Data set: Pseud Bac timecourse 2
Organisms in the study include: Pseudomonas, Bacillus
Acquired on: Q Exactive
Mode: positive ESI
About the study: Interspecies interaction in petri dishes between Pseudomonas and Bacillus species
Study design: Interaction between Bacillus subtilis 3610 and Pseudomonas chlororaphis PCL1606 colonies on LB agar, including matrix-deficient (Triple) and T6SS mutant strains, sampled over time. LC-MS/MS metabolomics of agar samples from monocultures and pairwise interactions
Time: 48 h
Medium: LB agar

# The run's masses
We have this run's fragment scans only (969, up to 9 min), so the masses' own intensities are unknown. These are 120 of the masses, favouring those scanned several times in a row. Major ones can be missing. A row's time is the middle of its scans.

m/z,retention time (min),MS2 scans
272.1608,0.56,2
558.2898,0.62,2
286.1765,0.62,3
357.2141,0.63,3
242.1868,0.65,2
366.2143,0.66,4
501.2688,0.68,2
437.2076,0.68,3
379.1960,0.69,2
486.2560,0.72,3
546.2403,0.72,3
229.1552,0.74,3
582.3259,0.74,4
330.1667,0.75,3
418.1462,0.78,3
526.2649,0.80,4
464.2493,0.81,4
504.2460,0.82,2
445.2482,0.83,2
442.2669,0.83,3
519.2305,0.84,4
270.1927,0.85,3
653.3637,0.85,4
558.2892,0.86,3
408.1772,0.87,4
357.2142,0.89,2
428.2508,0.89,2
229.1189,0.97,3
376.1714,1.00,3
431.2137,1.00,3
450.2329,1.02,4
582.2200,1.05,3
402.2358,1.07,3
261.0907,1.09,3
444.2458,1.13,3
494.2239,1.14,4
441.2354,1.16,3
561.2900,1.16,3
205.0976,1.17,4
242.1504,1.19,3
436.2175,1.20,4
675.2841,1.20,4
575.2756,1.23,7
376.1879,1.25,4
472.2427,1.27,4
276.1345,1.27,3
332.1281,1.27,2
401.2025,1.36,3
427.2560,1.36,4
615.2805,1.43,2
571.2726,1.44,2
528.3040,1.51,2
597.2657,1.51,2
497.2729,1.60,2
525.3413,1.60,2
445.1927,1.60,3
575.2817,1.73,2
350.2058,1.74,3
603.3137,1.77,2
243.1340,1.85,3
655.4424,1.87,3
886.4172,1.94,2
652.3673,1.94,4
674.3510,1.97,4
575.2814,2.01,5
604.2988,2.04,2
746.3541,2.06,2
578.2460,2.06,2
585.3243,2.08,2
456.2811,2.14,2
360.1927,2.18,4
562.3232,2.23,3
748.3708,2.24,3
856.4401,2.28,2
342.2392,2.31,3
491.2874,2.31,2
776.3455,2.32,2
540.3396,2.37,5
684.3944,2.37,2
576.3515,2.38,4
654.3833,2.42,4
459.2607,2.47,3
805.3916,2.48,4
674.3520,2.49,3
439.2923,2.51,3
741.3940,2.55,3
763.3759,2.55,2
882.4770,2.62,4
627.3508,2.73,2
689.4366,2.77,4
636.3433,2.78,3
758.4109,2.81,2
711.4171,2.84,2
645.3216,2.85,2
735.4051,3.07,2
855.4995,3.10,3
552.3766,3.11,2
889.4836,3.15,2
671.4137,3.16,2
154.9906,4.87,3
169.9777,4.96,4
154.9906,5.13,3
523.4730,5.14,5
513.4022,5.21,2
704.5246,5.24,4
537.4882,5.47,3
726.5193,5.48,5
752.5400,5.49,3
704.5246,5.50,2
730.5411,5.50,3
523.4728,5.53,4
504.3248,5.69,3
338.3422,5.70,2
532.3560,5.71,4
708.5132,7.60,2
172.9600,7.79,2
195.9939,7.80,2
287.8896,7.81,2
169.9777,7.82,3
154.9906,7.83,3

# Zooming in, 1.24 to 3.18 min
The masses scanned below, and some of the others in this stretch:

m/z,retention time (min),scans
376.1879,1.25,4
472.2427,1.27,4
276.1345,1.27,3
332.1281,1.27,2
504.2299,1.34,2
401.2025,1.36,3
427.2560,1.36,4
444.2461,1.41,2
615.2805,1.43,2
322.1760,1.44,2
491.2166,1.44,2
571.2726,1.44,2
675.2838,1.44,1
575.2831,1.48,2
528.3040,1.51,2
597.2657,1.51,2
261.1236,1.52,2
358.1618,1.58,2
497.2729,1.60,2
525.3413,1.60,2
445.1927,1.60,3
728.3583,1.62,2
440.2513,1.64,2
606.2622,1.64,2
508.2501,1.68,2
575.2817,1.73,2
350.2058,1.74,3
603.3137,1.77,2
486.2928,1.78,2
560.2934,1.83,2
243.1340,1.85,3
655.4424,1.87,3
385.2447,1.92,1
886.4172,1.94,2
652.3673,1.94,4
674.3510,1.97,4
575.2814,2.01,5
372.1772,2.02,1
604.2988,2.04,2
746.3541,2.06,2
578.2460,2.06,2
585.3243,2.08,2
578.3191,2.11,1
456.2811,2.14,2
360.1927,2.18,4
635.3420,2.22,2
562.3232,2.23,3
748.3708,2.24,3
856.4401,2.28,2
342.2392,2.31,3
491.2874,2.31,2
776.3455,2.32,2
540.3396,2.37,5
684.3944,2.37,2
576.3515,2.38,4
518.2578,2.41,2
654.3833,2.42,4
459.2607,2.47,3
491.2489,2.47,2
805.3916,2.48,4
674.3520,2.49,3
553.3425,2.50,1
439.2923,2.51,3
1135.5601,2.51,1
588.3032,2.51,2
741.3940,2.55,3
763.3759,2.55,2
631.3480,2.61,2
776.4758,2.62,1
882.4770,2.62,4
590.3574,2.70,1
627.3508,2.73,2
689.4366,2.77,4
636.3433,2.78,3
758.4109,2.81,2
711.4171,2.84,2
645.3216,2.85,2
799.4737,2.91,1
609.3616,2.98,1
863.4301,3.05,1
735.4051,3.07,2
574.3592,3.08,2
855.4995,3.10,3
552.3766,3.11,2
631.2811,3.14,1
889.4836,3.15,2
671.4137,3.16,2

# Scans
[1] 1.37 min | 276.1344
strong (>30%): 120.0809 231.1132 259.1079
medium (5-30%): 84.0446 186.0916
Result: The ion is C14H18N3O3+.
Peak formulas, by exact mass:
84.0446: C4H6NO+
120.0809: C8H10N+
186.0916: C12H12NO+ (loss of C2H6N2O2)
231.1132: C13H15N2O2+ (loss of CH3NO)
259.1079: C14H15N2O3+ (loss of NH3)

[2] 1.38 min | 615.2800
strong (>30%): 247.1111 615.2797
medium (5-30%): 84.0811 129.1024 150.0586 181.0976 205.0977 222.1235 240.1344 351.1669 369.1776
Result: Ion C26H43N6O9S+, likely [M+H]+ of C26H42N6O9S; structure open. Likely class: Polypeptides.
Candidates for C26H42N6O9S [M+H]+, with the chance of each:
CSCCC(NC(=O)C1CCCN1C(=O)C(CCC(=O)O)NC(=O)C(CCCCN)NC(=O)C1CCC(=O)N1)C(=O)O (in silico), p=0.23
something else, p=0.77
Peak formulas, by exact mass:
84.0811: C5H10N+
129.1024: C6H13N2O+
150.0586: C5H12NO2S+
181.0976: C9H13N2O2+
205.0977: C11H13N2O2+
222.1235: C11H16N3O2+
240.1344: C11H18N3O3+
369.1776: C16H25N4O6+
615.2797: C26H43N6O9S+ (precursor)

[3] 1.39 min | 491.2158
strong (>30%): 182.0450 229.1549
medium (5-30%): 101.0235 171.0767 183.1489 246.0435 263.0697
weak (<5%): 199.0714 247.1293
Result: The ion is C20H35N4O8S+.
Peak formulas, by exact mass:
101.0235: C4H5O3+
171.0767: C7H11N2O3+
182.0450: C8H8NO4+
183.1489: C10H19N2O+
199.0714: C8H11N2O4+
229.1549: C11H21N2O3+
246.0435: C9H12NO5S+
247.1293: C10H19N2O5+

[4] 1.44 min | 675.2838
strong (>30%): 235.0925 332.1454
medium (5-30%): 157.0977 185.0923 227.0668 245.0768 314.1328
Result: The ion is C27H43N6O14+. Likely class: Polypeptides.
Peak formulas, by exact mass:
157.0977: C7H13N2O2+
185.0923: C8H13N2O3+
235.0925: C8H15N2O6+
245.0768: C9H13N2O6+
332.1454: C13H22N3O7+

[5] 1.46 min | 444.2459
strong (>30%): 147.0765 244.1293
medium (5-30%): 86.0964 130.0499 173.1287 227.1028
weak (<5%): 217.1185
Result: Ion C19H34N5O7+, likely [M+H]+ of C19H33N5O7; structure open.
Candidates for C19H33N5O7 [M+H]+, with the chance of each:
CCC(C)C(NC(=O)C(N)CO)C(=O)N1CCCC1C(=O)NC(CCC(N)=O)C(=O)O (in silico), p=0.13
CC(C)CC(NC(=O)C(N)CO)C(=O)N1CCCC1C(=O)NC(CCC(N)=O)C(=O)O (in silico), p=0.06
something else, p=0.81
Peak formulas, by exact mass:
86.0964: C5H12N+
130.0499: C5H8NO3+
147.0765: C5H11N2O3+
173.1287: C8H17N2O2+
217.1185: C9H17N2O4+
227.1028: C10H15N2O4+
244.1293: C10H18N3O4+

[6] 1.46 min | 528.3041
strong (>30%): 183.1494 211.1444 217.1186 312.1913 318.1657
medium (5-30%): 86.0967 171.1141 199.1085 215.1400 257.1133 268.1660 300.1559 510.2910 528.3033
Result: Ion C24H42N5O8+, likely [M+H]+ of C24H41N5O8; structure open. Likely class: Polypeptides.
Candidates for C24H41N5O8 [M+H]+, with the chance of each:
CC(C)CC(NC(=O)C1CCCN1)C(=O)NC(C(=O)N1CCCC1C(=O)NC(C(=O)O)C(C)O)C(C)O (in silico), p=0.13
CCC(C)C(NC(=O)C1CCCN1)C(=O)NC(C(=O)N1CCCC1C(=O)NC(C(=O)O)C(C)O)C(C)O (in silico), p=0.05
something else, p=0.82
Peak formulas, by exact mass:
86.0967: C5H12N+
183.1494: C10H19N2O+
199.1085: C9H15N2O3+
211.1444: C11H19N2O2+
215.1400: C10H19N2O3+
217.1186: C9H17N2O4+
257.1133: C11H17N2O5+
268.1660: C13H22N3O3+
300.1559: C13H22N3O5+
312.1913: C15H26N3O4+
318.1657: C13H24N3O6+
510.2910: C24H40N5O7+ (loss of H2O)
528.3033: C24H42N5O8+ (precursor)

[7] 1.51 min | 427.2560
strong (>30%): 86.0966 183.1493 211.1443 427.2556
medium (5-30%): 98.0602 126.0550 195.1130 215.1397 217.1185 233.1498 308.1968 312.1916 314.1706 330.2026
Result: The ion is C20H35N4O6+. Likely class: Polypeptides. Possibly formed in the source.
Peak formulas, by exact mass:
86.0966: C5H12N+
98.0602: C5H8NO+
126.0550: C6H8NO2+
183.1493: C10H19N2O+
195.1130: C10H15N2O2+
211.1443: C11H19N2O2+
215.1397: C10H19N2O3+
217.1185: C9H17N2O4+
233.1498: C10H21N2O4+
308.1968: C16H26N3O3+
312.1916: C15H26N3O4+
314.1706: C14H24N3O5+
330.2026: C15H28N3O5+ (loss of C5H7NO)
427.2556: C20H35N4O6+ (precursor)

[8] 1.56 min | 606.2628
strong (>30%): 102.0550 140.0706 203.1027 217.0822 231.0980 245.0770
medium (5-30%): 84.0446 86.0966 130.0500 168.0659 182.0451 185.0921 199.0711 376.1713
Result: Ion C24H40N5O13+, likely [M+H]+ of C24H39N5O13; structure open.
Peak formulas, by exact mass:
84.0446: C4H6NO+
86.0966: C5H12N+
102.0550: C4H8NO2+
130.0500: C5H8NO3+
140.0706: C7H10NO2+
168.0659: C8H10NO3+
182.0451: C8H8NO4+
185.0921: C8H13N2O3+
199.0711: C8H11N2O4+
203.1027: C8H15N2O4+
217.0822: C8H13N2O5+
231.0980: C9H15N2O5+
245.0770: C9H13N2O6+
376.1713: C15H26N3O8+

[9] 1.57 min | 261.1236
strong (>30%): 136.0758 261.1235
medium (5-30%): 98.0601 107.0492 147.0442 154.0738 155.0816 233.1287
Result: C14H16N2O3, seen as [M+H]+. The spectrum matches cyclo(tyrosyl-prolyl), O=C1C(Cc2ccc(O)cc2)N=C(O)C2CCCN12 (MSI level 2). No standard was run, so an isomer is possible.
Peak formulas, by exact mass:
98.0601: C5H8NO+
107.0492: C7H7O+ hydroxybenzyl
136.0758: C8H10NO+ tyrosine immonium
147.0442: C9H7O2+
155.0816: C7H11N2O2+ from *C1N=C(O)C2CCCN2C1=O
233.1287: C13H17N2O2+ (loss of CO)
261.1235: C14H17N2O3+ (precursor)

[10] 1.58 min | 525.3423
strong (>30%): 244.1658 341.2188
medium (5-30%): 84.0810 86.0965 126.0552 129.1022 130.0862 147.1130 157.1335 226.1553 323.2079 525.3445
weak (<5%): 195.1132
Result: Ion C25H45N6O6+, likely [M+H]+ of C25H44N6O6; structure open.
Candidates for C25H44N6O6 [M+H]+, with the chance of each:
CCC(C)C(NC(=O)C(C)N)C(=O)N1CCCC1C(=O)N1CCCC1C(=O)NC(CCCCN)C(=O)O (in silico), p=0.15
CC(C)CC(NC(=O)C(C)N)C(=O)N1CCCC1C(=O)N1CCCC1C(=O)NC(CCCCN)C(=O)O (in silico), p=0.09
something else, p=0.76
Peak formulas, by exact mass:
84.0810: C5H10N+
86.0965: C5H12N+
126.0552: C6H8NO2+
129.1022: C6H13N2O+
130.0862: C6H12NO2+
147.1130: C6H15N2O2+
157.1335: C8H17N2O+
195.1132: C10H15N2O2+
226.1553: C11H20N3O2+
244.1658: C11H22N3O3+
323.2079: C16H27N4O3+
341.2188: C16H29N4O4+
525.3445: C25H45N6O6+ (precursor)

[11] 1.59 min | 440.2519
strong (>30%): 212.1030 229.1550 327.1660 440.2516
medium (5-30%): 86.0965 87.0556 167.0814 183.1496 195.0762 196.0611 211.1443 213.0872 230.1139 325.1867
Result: Ion C20H34N5O6+, likely [M+H]+ of C20H33N5O6; structure open.
Candidates for C20H33N5O6 [M+H]+, with the chance of each:
CC(C)CC(N)C(=O)N1CCCC1C(=O)NC(CC(N)=O)C(=O)N1CCCC1C(=O)O (in silico), p=0.06
CCC(C)C(N)C(=O)N1CCCC1C(=O)NC(CC(N)=O)C(=O)N1CCCC1C(=O)O (in silico), p=0.04
something else, p=0.90
Peak formulas, by exact mass:
86.0965: C5H12N+
87.0556: C3H7N2O+
167.0814: C8H11N2O2+
183.1496: C10H19N2O+
195.0762: C9H11N2O3+
211.1443: C11H19N2O2+
212.1030: C9H14N3O3+
213.0872: C9H13N2O4+
229.1550: C11H21N2O3+
230.1139: C9H16N3O4+
325.1867: C15H25N4O4+
327.1660: C14H23N4O5+
440.2516: C20H34N5O6+ (precursor)

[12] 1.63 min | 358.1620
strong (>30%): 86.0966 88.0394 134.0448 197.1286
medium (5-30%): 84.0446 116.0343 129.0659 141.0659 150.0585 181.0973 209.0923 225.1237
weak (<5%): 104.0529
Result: The ion is C15H24N3O7+. Possibly formed in the source.
Peak formulas, by exact mass:
84.0446: C4H6NO+
86.0966: C5H12N+
88.0394: C3H6NO2+
116.0343: C4H6NO3+
129.0659: C5H9N2O2+
134.0448: C4H8NO4+
141.0659: C6H9N2O2+
181.0973: C9H13N2O2+
197.1286: C10H17N2O2+
209.0923: C10H13N2O3+
225.1237: C11H17N2O3+

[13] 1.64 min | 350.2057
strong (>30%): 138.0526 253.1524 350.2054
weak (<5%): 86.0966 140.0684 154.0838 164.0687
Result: The ion is C16H29N3NaO4+. Possibly formed in the source.
Peak formulas, by exact mass:
86.0966: C5H12N+
138.0526: C5H9NNaO2+
140.0684: C5H11NNaO2+
154.0838: C6H13NNaO2+
164.0687: C7H11NNaO2+
253.1524: C11H22N2NaO3+ (loss of C5H7NO)
350.2054: C16H29N3NaO4+ (precursor)

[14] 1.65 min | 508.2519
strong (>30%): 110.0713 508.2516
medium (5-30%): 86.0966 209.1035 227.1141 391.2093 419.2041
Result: Ion C22H34N7O7+, likely [M+H]+ of C22H33N7O7; structure open. Likely class: Polypeptides.
Candidates for C22H33N7O7 [M+H]+, with the chance of each:
CCC(C)C(NC(=O)CNC(=O)C1CCC(=O)N1)C(=O)NC(Cc1cnc[nH]1)C(=O)NC(C)C(=O)O (in silico), p=0.21
something else, p=0.79
Peak formulas, by exact mass:
86.0966: C5H12N+
110.0713: C5H8N3+
209.1035: C9H13N4O2+
227.1141: C9H15N4O3+
391.2093: C18H27N6O4+
419.2041: C19H27N6O5+ (loss of C3H7NO2)
508.2516: C22H34N7O7+ (precursor)

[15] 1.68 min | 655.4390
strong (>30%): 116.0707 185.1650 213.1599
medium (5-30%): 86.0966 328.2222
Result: The ion is C32H59N6O8+. Likely class: Carboxylic acids and derivatives.
Candidates for C16H29N3O4 [2M+H]+, with the chance of each:
Val-Ile-Pro, CCC(C)C(NC(=O)C(N)C(C)C)C(=O)N1CCCC1C(=O)O, p=0.10
Val-Leu-Pro, CC(C)CC(NC(=O)C(N)C(C)C)C(=O)N1CCCC1C(=O)O, p=0.04
something else, p=0.86
Peak formulas, by exact mass:
86.0966: C5H12N+
116.0707: C5H10NO2+
185.1650: C10H21N2O+
213.1599: C11H21N2O2+

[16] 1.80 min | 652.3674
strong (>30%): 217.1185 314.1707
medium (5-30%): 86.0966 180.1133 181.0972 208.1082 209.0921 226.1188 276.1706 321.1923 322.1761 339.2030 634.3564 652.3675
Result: Ion C30H50N7O9+, likely [M+H]+ of C30H49N7O9; structure open. Likely class: Polypeptides.
Candidates for C30H49N7O9 [M+H]+, with the chance of each:
CC(C)CC(NC(=O)C1CCCN1C(=O)C(N)CCC(N)=O)C(=O)N1CCCC1C(=O)N1CCCC1C(=O)NC(C(=O)O)C(C)O (in silico), p=0.16
something else, p=0.84
Peak formulas, by exact mass:
86.0966: C5H12N+
180.1133: C9H14N3O+
181.0972: C9H13N2O2+
208.1082: C10H14N3O2+
209.0921: C10H13N2O3+
217.1185: C9H17N2O4+
226.1188: C10H16N3O3+
276.1706: C15H22N3O2+
314.1707: C14H24N3O5+
322.1761: C16H24N3O4+
634.3564: C30H48N7O8+ (loss of H2O)
652.3675: C30H50N7O9+ (precursor)

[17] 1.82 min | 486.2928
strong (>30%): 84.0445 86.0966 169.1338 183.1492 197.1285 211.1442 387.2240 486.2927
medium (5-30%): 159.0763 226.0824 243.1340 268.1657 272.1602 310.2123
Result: Ion C22H40N5O7+, likely [M+H]+ of C22H39N5O7; structure open. Likely class: Polypeptides.
Peak formulas, by exact mass:
84.0445: C4H6NO+
86.0966: C5H12N+
159.0763: C6H11N2O3+
169.1338: C9H17N2O+
183.1492: C10H19N2O+
197.1285: C10H17N2O2+
211.1442: C11H19N2O2+
226.0824: C9H12N3O4+
243.1340: C11H19N2O4+
268.1657: C13H22N3O3+
272.1602: C12H22N3O4+
310.2123: C16H28N3O3+
387.2240: C17H31N4O6+ (loss of C5H9NO)
486.2927: C22H40N5O7+ (precursor)

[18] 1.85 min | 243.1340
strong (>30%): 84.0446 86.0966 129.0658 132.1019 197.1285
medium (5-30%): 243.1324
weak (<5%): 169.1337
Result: The ion is C11H19N2O4+. Likely class: Carboxylic acids and derivatives.
Peak formulas, by exact mass:
84.0446: C4H6NO+
86.0966: C5H12N+
129.0658: C5H9N2O2+
132.1019: C6H14NO2+
169.1337: C9H17N2O+ (loss of C2H2O3)
197.1285: C10H17N2O2+ (loss of CH2O2)
243.1324: C11H19N2O4+ (precursor)

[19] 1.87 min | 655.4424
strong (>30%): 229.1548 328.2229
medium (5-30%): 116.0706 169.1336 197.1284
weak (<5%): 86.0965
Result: The ion is C32H59N6O8+.
Peak formulas, by exact mass:
86.0965: C5H12N+
116.0706: C5H10NO2+
169.1336: C9H17N2O+
197.1284: C10H17N2O2+
229.1548: C11H21N2O3+
328.2229: C16H30N3O4+

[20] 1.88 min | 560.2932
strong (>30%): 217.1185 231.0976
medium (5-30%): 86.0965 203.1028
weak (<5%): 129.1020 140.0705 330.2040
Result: Ion C24H42N5O10+, likely [M+H]+ of C24H41N5O10; structure open. Likely class: Polypeptides.
Candidates for C24H41N5O10 [M+H]+, with the chance of each:
CCC(C)C(NC(=O)C(CCC(=O)O)NC(=O)C(N)C(C)O)C(=O)N1CCCC1C(=O)NC(C(=O)O)C(C)O (in silico), p=0.12
CC(C)CC(NC(=O)C(CCC(=O)O)NC(=O)C(N)C(C)O)C(=O)N1CCCC1C(=O)NC(C(=O)O)C(C)O (in silico), p=0.07
something else, p=0.81
Peak formulas, by exact mass:
86.0965: C5H12N+
129.1020: C6H13N2O+
140.0705: C7H10NO2+
203.1028: C8H15N2O4+
217.1185: C9H17N2O4+
231.0976: C9H15N2O5+

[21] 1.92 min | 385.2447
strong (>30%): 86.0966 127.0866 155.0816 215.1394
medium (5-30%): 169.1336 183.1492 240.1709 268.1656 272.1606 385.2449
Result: Ion C18H33N4O5+, likely [M+H]+ of C18H32N4O5; structure open. Likely class: Polypeptides.
Candidates for C18H32N4O5 [M+H]+, with the chance of each:
CCC(C)C(N)C(=O)NCC(=O)N1CCCC1C(=O)NC(C(=O)O)C(C)C (in silico), p=0.11
CC(C)CC(N)C(=O)NCC(=O)N1CCCC1C(=O)NC(C(=O)O)C(C)C (in silico), p=0.11
something else, p=0.78
Peak formulas, by exact mass:
86.0966: C5H12N+
127.0866: C6H11N2O+
155.0816: C7H11N2O2+
169.1336: C9H17N2O+
183.1492: C10H19N2O+
215.1394: C10H19N2O3+
240.1709: C12H22N3O2+
268.1656: C13H22N3O3+
272.1606: C12H22N3O4+
385.2449: C18H33N4O5+ (precursor)

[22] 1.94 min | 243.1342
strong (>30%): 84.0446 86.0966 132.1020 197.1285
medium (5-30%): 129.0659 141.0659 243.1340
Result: The ion is C11H19N2O4+.
Peak formulas, by exact mass:
84.0446: C4H6NO+
86.0966: C5H12N+
129.0659: C5H9N2O2+
132.1020: C6H14NO2+
141.0659: C6H9N2O2+
197.1285: C10H17N2O2+ (loss of CH2O2)
243.1340: C11H19N2O4+ (precursor)

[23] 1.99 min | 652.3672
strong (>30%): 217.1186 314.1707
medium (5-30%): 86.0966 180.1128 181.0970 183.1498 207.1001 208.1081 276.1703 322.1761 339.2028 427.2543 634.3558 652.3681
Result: Ion C30H50N7O9+, likely [M+H]+ of C30H49N7O9; structure open.
Candidates for C30H49N7O9 [M+H]+, with the chance of each:
CC(C)CC(NC(=O)C1CCCN1C(=O)C(N)CCC(N)=O)C(=O)N1CCCC1C(=O)N1CCCC1C(=O)NC(C(=O)O)C(C)O (in silico), p=0.16
something else, p=0.84
Peak formulas, by exact mass:
86.0966: C5H12N+
180.1128: C9H14N3O+
181.0970: C9H13N2O2+
183.1498: C10H19N2O+
208.1081: C10H14N3O2+
217.1186: C9H17N2O4+
276.1703: C15H22N3O2+
314.1707: C14H24N3O5+
322.1761: C16H24N3O4+
634.3558: C30H48N7O8+ (loss of H2O)
652.3681: C30H50N7O9+ (precursor)

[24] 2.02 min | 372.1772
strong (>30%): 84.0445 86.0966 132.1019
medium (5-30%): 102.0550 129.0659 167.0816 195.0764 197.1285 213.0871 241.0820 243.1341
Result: The ion is C16H26N3O7+. Likely class: Carboxylic acids and derivatives.
Candidates for C16H27N3O8 [M+H-H2O]+, with the chance of each:
Glu-Glu-Leu, CC(C)CC(NC(=O)C(CCC(=O)O)NC(=O)C(N)CCC(=O)O)C(=O)O, p=0.10
Glu-Glu-Ile, CCC(C)C(NC(=O)C(CCC(=O)O)NC(=O)C(N)CCC(=O)O)C(=O)O, p=0.04
something else, p=0.86
Peak formulas, by exact mass:
84.0445: C4H6NO+
86.0966: C5H12N+
102.0550: C4H8NO2+
129.0659: C5H9N2O2+
132.1019: C6H14NO2+
167.0816: C8H11N2O2+
195.0764: C9H11N2O3+
197.1285: C10H17N2O2+
213.0871: C9H13N2O4+
241.0820: C10H13N2O5+
243.1341: C11H19N2O4+

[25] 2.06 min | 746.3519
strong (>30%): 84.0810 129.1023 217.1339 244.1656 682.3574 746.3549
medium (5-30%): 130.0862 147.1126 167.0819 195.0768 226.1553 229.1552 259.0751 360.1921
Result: Ion C35H52N7O9S+, likely [M+H]+ of C35H51N7O9S; structure open. Likely class: Polypeptides.
Candidates for C35H51N7O9S [M+H]+, with the chance of each:
CS(=O)CCC(NC(=O)C1CCC(=O)N1)C(=O)N1CCCC1C(=O)NC(Cc1ccccc1)C(=O)N1CCCC1C(=O)NC(CCCCN)C(=O)O (in silico), p=0.21
something else, p=0.79
Peak formulas, by exact mass:
84.0810: C5H10N+
129.1023: C6H13N2O+
130.0862: C6H12NO2+
147.1126: C6H15N2O2+
167.0819: C8H11N2O2+
195.0768: C9H11N2O3+
217.1339: C13H17N2O+
226.1553: C11H20N3O2+
229.1552: C11H21N2O3+
244.1656: C11H22N3O3+
746.3549: C35H52N7O9S+ (precursor)

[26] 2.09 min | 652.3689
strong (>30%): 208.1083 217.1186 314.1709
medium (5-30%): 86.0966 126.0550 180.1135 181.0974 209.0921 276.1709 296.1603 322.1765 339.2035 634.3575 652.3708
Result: Ion C30H50N7O9+, likely [M+H]+ of C30H49N7O9; structure open.
Candidates for C30H49N7O9 [M+H]+, with the chance of each:
CC(C)CC(NC(=O)C1CCCN1C(=O)C(N)CCC(N)=O)C(=O)N1CCCC1C(=O)N1CCCC1C(=O)NC(C(=O)O)C(C)O (in silico), p=0.16
something else, p=0.84
Peak formulas, by exact mass:
86.0966: C5H12N+
126.0550: C6H8NO2+
180.1135: C9H14N3O+
181.0974: C9H13N2O2+
208.1083: C10H14N3O2+
209.0921: C10H13N2O3+
217.1186: C9H17N2O4+
276.1709: C15H22N3O2+
296.1603: C14H22N3O4+
314.1709: C14H24N3O5+
339.2035: C16H27N4O4+
634.3575: C30H48N7O8+ (loss of H2O)
652.3708: C30H50N7O9+ (precursor)

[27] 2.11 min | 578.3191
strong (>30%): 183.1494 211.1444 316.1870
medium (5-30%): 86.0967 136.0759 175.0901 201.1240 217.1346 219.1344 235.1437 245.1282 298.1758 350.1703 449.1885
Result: Ion C28H44N5O8+, likely [M+H]+ of C28H43N5O8; structure open.
Peak formulas, by exact mass:
86.0967: C5H12N+
136.0759: C8H10NO+
183.1494: C10H19N2O+
201.1240: C9H17N2O3+
211.1444: C11H19N2O2+
217.1346: C13H17N2O+
219.1344: C9H19N2O4+
235.1437: C13H19N2O2+
245.1282: C14H17N2O2+
298.1758: C14H24N3O4+
316.1870: C14H26N3O5+
350.1703: C17H24N3O5+

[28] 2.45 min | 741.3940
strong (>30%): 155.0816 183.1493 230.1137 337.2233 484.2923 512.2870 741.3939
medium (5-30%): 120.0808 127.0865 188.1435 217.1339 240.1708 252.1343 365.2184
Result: Ion C36H53N8O9+, likely [M+H]+ of C36H52N8O9; structure open.
Candidates for C36H52N8O9 [M+H]+, with the chance of each:
CCC(C)C(NC(=O)C1CCCN1C(=O)CNC(=O)C1CCCN1C(=O)C(N)Cc1ccccc1)C(=O)N1CCCC1C(=O)NC(CC(N)=O)C(=O)O, p=0.47
something else, p=0.53
Peak formulas, by exact mass:
120.0808: C8H10N+
127.0865: C6H11N2O+
155.0816: C7H11N2O2+
183.1493: C10H19N2O+
188.1435: C13H18N+
217.1339: C13H17N2O+
230.1137: C9H16N3O4+
240.1708: C12H22N3O2+
252.1343: C12H18N3O3+
741.3939: C36H53N8O9+ (precursor)

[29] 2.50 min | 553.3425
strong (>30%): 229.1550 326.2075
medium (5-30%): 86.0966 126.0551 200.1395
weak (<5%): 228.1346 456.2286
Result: Formula candidates: C28H49N4O5S+, score 0.13. Fragments with one fitting formula: 126.0551 C6H8NO2+, 86.0966 C5H12N+.

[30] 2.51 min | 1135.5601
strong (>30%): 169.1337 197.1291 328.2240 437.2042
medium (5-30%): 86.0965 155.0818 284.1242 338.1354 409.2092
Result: Fragments with one fitting formula: 169.1337 C9H17N2O+, 155.0818 C7H11N2O2+, 86.0965 C5H12N+.

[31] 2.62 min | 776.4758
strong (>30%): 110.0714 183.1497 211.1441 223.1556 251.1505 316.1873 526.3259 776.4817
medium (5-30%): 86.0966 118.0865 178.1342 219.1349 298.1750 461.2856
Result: Fragments with one fitting formula: 118.0865 C5H12NO2+, 110.0714 C5H8N3+, 86.0966 C5H12N+.

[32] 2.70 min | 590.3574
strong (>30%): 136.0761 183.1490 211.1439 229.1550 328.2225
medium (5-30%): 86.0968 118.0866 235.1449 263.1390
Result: Ion C30H48N5O7+, likely [M+H]+ of C30H47N5O7; structure open.
Candidates for C30H47N5O7 [M+H]+, with the chance of each:
CC(C)CC(NC(=O)C1CCCN1C(=O)C(NC(=O)C(N)Cc1ccc(O)cc1)C(C)C)C(=O)NC(C(=O)O)C(C)C (in silico), p=0.06
CCC(C)C(NC(=O)C1CCCN1C(=O)C(NC(=O)C(N)Cc1ccc(O)cc1)C(C)C)C(=O)NC(C(=O)O)C(C)C (in silico), p=0.04
something else, p=0.90
Peak formulas, by exact mass:
86.0968: C5H12N+
118.0866: C5H12NO2+
136.0761: C8H10NO+
183.1490: C10H19N2O+
211.1439: C11H19N2O2+
229.1550: C11H21N2O3+
235.1449: C13H19N2O2+
263.1390: C14H19N2O3+
328.2225: C16H30N3O4+

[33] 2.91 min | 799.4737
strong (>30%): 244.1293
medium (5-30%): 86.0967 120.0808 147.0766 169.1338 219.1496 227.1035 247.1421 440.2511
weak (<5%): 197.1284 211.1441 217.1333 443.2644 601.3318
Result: Fragments with one fitting formula: 169.1338 C9H17N2O+, 147.0766 C5H11N2O3+, 120.0808 C8H10N+, 86.0967 C5H12N+.

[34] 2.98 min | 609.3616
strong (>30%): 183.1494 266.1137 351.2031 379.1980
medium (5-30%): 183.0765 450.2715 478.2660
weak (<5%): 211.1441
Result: Ion C29H49N6O8+, likely [M+H]+ of C29H48N6O8; structure open.
Peak formulas, by exact mass:
183.0765: C8H11N2O3+
183.1494: C10H19N2O+
211.1441: C11H19N2O2+
266.1137: C12H16N3O4+
379.1980: C18H27N4O5+
450.2715: C22H36N5O5+
478.2660: C23H36N5O6+

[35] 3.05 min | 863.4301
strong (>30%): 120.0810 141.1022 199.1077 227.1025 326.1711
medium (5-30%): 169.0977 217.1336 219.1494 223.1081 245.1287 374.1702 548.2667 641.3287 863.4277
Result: Ion C43H59N8O11+, likely [M+H]+ of C43H58N8O11; structure open.
Peak formulas, by exact mass:
120.0810: C8H10N+
141.1022: C7H13N2O+
169.0977: C8H13N2O2+
199.1077: C9H15N2O3+
217.1336: C13H17N2O+
219.1494: C13H19N2O+
223.1081: C11H15N2O3+
227.1025: C10H15N2O4+
245.1287: C14H17N2O2+
326.1711: C15H24N3O5+
863.4277: C43H59N8O11+ (precursor)

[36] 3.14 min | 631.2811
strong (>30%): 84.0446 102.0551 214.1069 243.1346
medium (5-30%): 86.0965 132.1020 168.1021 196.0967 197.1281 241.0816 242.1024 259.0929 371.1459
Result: Ion C27H43N4O13+, likely [M+H]+ of C27H42N4O13; structure open. Likely class: Carboxylic acids and derivatives.
Candidates for C27H42N4O13 [M+H]+, with the chance of each:
CC(C)CC(NC(=O)C(CCC(=O)O)NC(=O)C(CCC(=O)O)NC(=O)C(CC(C)C)NC(=O)C(=O)CCC(=O)O)C(=O)O (in silico), p=0.10
CCC(C)C(NC(=O)C(CCC(=O)O)NC(=O)C(CCC(=O)O)NC(=O)C(CC(C)C)NC(=O)C(=O)CCC(=O)O)C(=O)O (in silico), p=0.03
something else, p=0.87
Peak formulas, by exact mass:
84.0446: C4H6NO+
86.0965: C5H12N+
102.0551: C4H8NO2+
132.1020: C6H14NO2+
168.1021: C9H14NO2+
196.0967: C10H14NO3+
197.1281: C10H17N2O2+
214.1069: C10H16NO4+
241.0816: C10H13N2O5+
242.1024: C11H16NO5+
243.1346: C11H19N2O4+
259.0929: C10H15N2O6+
371.1459: C16H23N2O8+

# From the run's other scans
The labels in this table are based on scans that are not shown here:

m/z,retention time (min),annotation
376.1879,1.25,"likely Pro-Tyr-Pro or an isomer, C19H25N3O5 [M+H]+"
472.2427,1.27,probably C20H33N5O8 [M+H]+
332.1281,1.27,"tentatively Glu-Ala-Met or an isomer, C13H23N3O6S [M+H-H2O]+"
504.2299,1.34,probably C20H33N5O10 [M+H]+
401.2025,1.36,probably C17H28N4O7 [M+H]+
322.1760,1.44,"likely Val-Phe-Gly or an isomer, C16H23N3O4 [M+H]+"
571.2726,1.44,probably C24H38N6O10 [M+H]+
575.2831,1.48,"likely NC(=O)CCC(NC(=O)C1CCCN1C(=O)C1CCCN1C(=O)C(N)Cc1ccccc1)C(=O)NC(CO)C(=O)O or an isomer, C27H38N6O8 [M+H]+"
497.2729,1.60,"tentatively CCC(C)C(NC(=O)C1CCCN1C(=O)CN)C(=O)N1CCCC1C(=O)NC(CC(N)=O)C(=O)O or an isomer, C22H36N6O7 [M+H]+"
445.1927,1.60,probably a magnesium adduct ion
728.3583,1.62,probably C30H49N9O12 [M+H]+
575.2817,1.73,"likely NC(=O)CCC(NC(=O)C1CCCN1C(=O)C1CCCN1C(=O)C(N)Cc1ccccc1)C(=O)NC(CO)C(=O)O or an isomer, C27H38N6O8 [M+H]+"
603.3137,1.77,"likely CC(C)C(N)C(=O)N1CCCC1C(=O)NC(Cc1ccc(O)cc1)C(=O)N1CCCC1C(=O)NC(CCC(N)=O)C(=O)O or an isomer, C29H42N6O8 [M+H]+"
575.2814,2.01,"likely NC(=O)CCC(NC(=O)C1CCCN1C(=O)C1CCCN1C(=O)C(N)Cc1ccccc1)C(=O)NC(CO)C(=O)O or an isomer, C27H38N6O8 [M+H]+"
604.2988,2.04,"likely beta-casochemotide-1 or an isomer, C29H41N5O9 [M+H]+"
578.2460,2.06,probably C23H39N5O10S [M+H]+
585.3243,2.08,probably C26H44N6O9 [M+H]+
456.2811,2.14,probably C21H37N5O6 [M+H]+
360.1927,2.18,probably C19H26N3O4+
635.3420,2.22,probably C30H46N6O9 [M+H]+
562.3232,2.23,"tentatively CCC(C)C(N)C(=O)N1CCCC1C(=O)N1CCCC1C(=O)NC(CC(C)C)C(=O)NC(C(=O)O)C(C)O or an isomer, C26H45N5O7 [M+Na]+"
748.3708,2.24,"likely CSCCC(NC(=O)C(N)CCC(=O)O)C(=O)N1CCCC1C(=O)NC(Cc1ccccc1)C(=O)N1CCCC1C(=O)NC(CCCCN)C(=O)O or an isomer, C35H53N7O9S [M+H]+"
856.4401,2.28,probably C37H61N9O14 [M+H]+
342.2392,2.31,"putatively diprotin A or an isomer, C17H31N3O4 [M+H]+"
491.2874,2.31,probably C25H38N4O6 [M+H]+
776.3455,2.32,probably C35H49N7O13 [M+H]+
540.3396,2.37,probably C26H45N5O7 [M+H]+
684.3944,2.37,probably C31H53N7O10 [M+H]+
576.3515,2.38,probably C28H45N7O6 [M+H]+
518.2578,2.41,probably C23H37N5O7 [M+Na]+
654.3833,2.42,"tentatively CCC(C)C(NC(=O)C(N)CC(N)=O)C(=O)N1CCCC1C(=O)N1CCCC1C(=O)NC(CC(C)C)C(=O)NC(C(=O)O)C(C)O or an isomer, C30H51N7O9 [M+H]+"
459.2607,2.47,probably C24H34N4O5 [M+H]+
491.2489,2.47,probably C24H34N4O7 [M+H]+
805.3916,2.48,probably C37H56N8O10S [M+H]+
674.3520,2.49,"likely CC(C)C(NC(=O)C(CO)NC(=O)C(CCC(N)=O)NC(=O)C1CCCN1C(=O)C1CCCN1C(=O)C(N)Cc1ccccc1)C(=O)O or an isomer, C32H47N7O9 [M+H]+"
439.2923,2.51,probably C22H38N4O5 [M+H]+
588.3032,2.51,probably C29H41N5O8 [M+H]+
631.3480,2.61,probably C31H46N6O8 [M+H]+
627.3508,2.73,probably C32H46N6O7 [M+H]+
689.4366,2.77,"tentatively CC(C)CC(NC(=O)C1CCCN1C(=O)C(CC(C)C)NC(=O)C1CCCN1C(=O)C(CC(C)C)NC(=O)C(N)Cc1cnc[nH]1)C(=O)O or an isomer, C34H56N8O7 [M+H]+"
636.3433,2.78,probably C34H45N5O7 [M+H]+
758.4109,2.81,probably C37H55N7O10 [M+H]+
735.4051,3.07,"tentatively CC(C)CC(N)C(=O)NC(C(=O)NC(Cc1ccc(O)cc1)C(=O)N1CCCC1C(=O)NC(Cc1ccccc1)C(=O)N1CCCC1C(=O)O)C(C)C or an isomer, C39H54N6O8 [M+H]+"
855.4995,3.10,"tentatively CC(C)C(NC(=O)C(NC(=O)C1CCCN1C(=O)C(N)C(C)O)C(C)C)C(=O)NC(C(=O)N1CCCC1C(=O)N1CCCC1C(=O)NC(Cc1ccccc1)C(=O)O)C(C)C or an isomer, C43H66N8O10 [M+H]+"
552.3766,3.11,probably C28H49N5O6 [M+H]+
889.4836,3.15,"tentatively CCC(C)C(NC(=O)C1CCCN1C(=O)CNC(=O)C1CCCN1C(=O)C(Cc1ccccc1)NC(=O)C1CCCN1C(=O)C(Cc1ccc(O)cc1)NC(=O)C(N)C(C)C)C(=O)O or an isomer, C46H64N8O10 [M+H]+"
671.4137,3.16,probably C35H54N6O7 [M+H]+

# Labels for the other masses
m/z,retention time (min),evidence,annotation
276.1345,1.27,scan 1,C14H18N3O3+
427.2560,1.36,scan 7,C20H35N4O6+
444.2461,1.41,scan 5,probably C19H33N5O7 [M+H]+
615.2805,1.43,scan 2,probably C26H42N6O9S [M+H]+
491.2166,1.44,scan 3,C20H35N4O8S+
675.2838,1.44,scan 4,C27H43N6O14+
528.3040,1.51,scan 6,probably C24H41N5O8 [M+H]+
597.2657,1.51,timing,probably [M+Na]+ of the molecule that gives 575.2831 (C27H38N6O8)
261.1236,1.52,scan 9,"putatively cyclo(tyrosyl-prolyl), C14H16N2O3 [M+H]+"
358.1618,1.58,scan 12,C15H24N3O7+
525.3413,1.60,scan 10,probably C25H44N6O6 [M+H]+
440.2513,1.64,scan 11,probably C20H33N5O6 [M+H]+
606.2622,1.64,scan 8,probably C24H39N5O13 [M+H]+
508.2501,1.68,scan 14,probably C22H33N7O7 [M+H]+
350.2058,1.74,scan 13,C16H29N3NaO4+
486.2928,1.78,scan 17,probably C22H39N5O7 [M+H]+
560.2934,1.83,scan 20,probably C24H41N5O10 [M+H]+
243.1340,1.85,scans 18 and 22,C11H19N2O4+
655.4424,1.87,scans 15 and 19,C32H59N6O8+
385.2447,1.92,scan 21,probably C18H32N4O5 [M+H]+
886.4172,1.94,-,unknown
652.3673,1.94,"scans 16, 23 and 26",probably C30H49N7O9 [M+H]+
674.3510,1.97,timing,probably [M+Na]+ of the molecule that gives 652.3673 (C30H49N7O9)
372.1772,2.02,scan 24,C16H26N3O7+
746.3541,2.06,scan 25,probably C35H51N7O9S [M+H]+
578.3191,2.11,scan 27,probably C28H43N5O8 [M+H]+
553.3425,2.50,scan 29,unknown
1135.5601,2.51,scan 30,unknown
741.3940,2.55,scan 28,probably C36H52N8O9 [M+H]+
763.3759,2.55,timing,probably [M+Na]+ of the molecule that gives 741.3940 (C36H52N8O9)
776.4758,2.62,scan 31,unknown
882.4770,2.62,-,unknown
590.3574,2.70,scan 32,probably C30H47N5O7 [M+H]+
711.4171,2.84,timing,probably [M+Na]+ of the molecule that gives 689.4366 (C34H56N8O7)
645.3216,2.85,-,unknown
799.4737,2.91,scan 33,unknown
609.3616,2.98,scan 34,probably C29H48N6O8 [M+H]+
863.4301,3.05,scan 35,probably C43H58N8O11 [M+H]+
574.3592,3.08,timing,probably [M+Na]+ of the molecule that gives 552.3766 (C28H49N5O6)
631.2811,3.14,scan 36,probably C27H42N4O13 [M+H]+

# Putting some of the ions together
- At 1.48 min, 2 masses probably come from one molecule, likely NC(=O)CCC(NC(=O)C1CCCN1C(=O)C1CCCN1C(=O)C(N)Cc1ccccc1)C(=O)NC(CO)C(=O)O or an isomer (C27H38N6O8): 575.2831 [M+H]+ and 597.2657 [M+Na]+.
- At 1.94 min, 2 masses probably come from one molecule, C30H49N7O9: 652.3673 [M+H]+ and 674.3510 [M+Na]+.
- At 2.55 min, 2 masses probably come from one molecule, C36H52N8O9: 741.3940 [M+H]+ and 763.3759 [M+Na]+.
- At 2.77 min, 2 masses probably come from one molecule, tentatively CC(C)CC(NC(=O)C1CCCN1C(=O)C(CC(C)C)NC(=O)C1CCCN1C(=O)C(CC(C)C)NC(=O)C(N)Cc1cnc[nH]1)C(=O)O or an isomer (C34H56N8O7): 689.4366 [M+H]+ and 711.4171 [M+Na]+.
- At 3.11 min, 2 masses probably come from one molecule, C28H49N5O6: 552.3766 [M+H]+ and 574.3592 [M+Na]+.